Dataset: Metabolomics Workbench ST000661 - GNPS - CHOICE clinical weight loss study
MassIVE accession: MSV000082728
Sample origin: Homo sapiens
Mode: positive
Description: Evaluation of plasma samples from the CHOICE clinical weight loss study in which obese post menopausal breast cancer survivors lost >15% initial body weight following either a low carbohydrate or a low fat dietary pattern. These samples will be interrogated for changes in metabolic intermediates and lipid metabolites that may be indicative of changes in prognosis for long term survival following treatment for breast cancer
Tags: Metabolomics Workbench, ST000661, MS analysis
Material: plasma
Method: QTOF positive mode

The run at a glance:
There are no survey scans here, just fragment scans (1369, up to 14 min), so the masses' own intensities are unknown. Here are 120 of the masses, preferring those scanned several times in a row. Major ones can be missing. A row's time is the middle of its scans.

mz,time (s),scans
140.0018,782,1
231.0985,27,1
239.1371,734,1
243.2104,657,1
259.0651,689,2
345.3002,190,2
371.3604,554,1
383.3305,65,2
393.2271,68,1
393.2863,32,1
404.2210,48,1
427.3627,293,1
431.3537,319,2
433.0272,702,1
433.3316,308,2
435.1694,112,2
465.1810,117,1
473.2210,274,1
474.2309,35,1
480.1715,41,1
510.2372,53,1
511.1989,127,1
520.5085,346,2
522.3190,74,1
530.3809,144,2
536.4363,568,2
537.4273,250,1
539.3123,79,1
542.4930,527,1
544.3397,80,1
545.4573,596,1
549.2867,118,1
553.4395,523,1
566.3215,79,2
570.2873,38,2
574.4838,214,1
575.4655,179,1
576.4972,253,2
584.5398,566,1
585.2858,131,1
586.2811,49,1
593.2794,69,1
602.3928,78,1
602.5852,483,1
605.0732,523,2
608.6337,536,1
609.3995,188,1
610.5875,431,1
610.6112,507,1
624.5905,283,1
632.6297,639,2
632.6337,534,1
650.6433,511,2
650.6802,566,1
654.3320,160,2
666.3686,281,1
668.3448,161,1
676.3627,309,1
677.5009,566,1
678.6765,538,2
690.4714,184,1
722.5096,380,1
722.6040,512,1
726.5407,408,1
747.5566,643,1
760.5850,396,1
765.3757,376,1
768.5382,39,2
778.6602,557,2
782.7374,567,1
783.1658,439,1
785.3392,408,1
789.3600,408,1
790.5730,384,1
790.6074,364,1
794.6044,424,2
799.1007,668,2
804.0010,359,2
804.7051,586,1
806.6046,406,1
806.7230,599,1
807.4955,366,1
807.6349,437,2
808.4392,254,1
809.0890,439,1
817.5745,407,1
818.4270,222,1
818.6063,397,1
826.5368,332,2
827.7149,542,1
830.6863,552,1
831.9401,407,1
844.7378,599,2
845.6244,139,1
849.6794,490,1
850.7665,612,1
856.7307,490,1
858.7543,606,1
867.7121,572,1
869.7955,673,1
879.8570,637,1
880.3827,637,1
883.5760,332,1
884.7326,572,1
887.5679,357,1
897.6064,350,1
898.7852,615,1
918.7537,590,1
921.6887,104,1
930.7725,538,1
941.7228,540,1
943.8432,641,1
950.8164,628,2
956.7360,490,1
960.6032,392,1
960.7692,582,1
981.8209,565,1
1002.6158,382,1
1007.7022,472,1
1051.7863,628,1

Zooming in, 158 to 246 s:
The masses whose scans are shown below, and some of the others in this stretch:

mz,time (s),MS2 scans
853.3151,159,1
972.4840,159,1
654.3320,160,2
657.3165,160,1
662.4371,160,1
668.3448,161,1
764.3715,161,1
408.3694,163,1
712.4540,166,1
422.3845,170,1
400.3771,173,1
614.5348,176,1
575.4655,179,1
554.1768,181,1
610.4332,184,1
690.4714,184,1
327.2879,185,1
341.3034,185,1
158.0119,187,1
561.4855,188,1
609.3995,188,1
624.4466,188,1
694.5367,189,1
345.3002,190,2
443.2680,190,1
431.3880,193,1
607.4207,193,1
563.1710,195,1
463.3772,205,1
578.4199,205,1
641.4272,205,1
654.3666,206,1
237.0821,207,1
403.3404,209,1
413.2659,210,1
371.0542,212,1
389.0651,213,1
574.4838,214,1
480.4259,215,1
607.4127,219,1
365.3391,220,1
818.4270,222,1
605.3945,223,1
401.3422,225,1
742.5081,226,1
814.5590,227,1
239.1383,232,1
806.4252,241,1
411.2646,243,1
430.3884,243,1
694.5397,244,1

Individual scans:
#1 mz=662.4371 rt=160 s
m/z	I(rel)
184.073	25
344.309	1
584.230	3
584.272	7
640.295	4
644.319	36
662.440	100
Best ion formula, uncertain: C34H65NO9P+. This scan alone may not settle the call.

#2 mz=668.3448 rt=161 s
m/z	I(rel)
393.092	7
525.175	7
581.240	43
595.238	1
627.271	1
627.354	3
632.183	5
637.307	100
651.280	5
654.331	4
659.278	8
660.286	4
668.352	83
No annotation.

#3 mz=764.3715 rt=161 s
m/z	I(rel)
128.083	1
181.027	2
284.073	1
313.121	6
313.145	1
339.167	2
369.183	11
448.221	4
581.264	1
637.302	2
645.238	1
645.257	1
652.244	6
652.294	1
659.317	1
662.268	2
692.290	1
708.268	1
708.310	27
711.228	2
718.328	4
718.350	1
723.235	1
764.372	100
Precursor loses C2H6O to 718.328, C4H8 to 708.310.

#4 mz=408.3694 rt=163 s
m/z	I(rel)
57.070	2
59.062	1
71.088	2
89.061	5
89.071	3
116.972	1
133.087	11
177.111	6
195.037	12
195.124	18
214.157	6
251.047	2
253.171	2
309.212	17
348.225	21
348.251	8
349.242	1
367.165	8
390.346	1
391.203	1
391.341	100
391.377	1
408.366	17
[M+NH4]+ of C22H46O5; a weak lead is 2-[2-[2-(2-tetradecoxyethoxy)ethoxy]ethoxy]ethanol, CCCCCCCCCCCCCCOCCOCCOCCOCCO or something close to it. Class: Organooxygen compounds.

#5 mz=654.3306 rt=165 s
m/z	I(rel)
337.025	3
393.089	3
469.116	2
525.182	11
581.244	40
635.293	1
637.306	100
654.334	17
Precursor loses NH3 to 637.306. Tentatively CC(C)(C)c1ccc(OP2(=O)OCC3(CO2)COP(=O)(Oc2ccc(C(C)(C)C)cc2C(C)(C)C)OC3)c(C(C)(C)C)c1 (C33H50O8P2, [M+NH4]+).
Structure candidates for C33H50O8P2 [M+NH4]+, most likely first: CC(C)(C)c1ccc(OP2(=O)OCC3(CO2)COP(=O)(Oc2ccc(C(C)(C)C)cc2C(C)(C)C)OC3)c(C(C)(C)C)c1 0.63; something else 0.37

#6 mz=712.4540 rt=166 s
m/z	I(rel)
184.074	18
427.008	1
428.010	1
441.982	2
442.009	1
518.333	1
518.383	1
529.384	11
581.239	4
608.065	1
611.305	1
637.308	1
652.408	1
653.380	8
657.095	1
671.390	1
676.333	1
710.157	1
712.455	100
Precursor loses C3H9N to 653.380. Likely formula C38H68NO10P ([M+H-H2O]+, ion C38H67NO9P+).

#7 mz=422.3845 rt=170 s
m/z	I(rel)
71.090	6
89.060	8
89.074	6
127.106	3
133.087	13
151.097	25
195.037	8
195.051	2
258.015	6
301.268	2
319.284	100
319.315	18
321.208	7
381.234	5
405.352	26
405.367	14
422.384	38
Low-mass fragments fit 133.087 C6H13O3+, 89.060 C4H9O2+.

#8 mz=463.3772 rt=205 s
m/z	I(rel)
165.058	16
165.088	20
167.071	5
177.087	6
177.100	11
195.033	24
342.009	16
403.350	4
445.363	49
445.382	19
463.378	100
Composition C29H51O4+; not identified further. This scan alone may not settle the call.

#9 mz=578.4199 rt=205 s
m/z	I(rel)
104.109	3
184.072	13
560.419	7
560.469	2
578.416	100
Composition C30H61NO7P+; not identified further. This scan alone may not settle the call.

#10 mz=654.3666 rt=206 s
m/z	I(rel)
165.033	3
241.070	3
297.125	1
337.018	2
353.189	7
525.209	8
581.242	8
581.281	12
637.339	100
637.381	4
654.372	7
Precursor loses NH3 to 637.339. Tentative formulas, best first: C34H56NO9S+ 0.60. Top candidate: [M+NH4]+ of C34H52O9S.

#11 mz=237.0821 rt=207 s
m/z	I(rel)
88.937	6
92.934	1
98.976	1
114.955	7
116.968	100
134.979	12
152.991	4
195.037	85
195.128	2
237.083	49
Reads as inorganic or metal-containing ion.

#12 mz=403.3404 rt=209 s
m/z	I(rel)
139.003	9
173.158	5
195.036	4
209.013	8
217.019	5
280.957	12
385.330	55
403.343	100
Precursor loses H2O to 385.330. Tentative formulas, best first: C23H47O5+ 0.90. Top candidate: [M+H]+ of C23H46O5.

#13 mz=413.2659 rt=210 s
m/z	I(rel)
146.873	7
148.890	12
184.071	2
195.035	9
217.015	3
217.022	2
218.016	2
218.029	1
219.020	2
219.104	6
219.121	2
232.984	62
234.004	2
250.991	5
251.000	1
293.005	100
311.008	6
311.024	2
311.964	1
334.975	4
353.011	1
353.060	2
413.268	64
Best ion formula, uncertain: C24H38NaO4+. Much of the strong signal is not assigned to this ion.

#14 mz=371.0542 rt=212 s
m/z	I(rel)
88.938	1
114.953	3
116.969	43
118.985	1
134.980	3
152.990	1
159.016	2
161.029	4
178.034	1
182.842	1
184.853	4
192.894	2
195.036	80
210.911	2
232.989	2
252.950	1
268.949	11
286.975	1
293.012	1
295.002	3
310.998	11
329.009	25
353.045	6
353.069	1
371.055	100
Reads as metal adduct ion.

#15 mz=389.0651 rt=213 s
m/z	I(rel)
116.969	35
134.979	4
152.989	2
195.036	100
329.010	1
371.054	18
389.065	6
The ion at 195.036 would be the monomer if this is a proton-bound dimer. Precursor loses H2O to 371.054.

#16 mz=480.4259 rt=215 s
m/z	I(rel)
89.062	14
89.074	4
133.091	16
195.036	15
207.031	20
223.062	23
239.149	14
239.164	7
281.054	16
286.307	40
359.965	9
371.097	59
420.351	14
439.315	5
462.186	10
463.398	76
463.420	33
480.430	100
Precursor loses NH3 to 463.398. Best ion formula, uncertain: C26H58NO6+. This scan alone may not settle the call.

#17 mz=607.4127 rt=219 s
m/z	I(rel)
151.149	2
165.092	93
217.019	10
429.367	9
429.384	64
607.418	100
Low-mass fragments fit 165.092 C10H13O2+. Tentative formulas, best first: C35H60O6P+ 0.29.

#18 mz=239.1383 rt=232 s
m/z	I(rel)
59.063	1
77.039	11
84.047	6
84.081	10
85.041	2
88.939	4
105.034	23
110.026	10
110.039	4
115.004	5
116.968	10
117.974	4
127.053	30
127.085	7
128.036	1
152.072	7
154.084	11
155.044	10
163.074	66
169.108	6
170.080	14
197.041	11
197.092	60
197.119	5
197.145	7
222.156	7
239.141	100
Precursor loses C3H6 to 197.092. Low-mass fragments fit 169.108 C7H13N4O+, 155.044 C6H7N2O3+, 84.081 C5H10N+, 77.039 C6H5+.

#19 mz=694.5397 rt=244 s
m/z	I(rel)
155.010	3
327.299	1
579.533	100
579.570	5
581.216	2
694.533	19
Best ion formula, uncertain: C37H77NO8P+. This scan alone may not settle the call.

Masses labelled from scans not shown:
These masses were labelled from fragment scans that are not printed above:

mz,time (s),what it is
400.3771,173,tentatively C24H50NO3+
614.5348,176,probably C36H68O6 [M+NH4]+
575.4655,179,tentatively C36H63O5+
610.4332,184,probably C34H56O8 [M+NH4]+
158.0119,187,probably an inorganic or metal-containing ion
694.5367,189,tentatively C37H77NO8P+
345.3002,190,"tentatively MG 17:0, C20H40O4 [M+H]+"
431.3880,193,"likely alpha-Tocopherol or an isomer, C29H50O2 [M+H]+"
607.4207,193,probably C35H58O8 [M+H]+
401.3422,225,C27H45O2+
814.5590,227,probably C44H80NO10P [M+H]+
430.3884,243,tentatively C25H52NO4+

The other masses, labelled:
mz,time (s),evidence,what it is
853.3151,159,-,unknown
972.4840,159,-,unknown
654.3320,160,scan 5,"tentatively CC(C)(C)c1ccc(OP2(=O)OCC3(CO2)COP(=O)(Oc2ccc(C(C)(C)C)cc2C(C)(C)C)OC3)c(C(C)(C)C)c1, C33H50O8P2 [M+NH4]+, usually a lab contaminant"
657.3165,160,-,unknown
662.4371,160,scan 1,tentatively C34H65NO9P+
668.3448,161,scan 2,unknown
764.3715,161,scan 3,unknown
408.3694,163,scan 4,"tentatively 2-[2-[2-(2-tetradecoxyethoxy)ethoxy]ethoxy]ethanol or an isomer, C22H46O5 [M+NH4]+, usually a lab contaminant"
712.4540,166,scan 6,probably C38H68NO10P [M+H-H2O]+
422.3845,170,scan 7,unknown
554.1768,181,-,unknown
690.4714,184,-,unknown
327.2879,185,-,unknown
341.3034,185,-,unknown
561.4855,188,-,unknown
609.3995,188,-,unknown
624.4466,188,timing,probably [M+NH4]+ of the molecule that gives 607.4207 (C35H58O8)
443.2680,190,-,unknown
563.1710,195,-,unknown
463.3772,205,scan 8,probably C29H51O4+
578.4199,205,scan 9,probably C30H61NO7P+
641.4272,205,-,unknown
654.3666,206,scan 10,unknown
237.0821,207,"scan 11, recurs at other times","probably an inorganic or metal-containing ion (perhaps background, or a peak's tail)"
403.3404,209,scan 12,unknown
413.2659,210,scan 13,tentatively C24H38NaO4+ (the spectrum may be mixed)
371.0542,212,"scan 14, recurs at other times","probably a metal adduct ion (perhaps background, or a peak's tail)"
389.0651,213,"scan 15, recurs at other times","unknown (perhaps background, or a peak's tail)"
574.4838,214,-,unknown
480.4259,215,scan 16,tentatively C26H58NO6+
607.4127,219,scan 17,unknown
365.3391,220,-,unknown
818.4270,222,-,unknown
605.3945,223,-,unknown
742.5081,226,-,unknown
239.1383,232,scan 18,unknown
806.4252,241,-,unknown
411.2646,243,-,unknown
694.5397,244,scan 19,tentatively C37H77NO8P+

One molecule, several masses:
- At 193 s, 2 masses probably come from one molecule, C35H58O8: 607.4207 [M+H]+ and 624.4466 [M+NH4]+.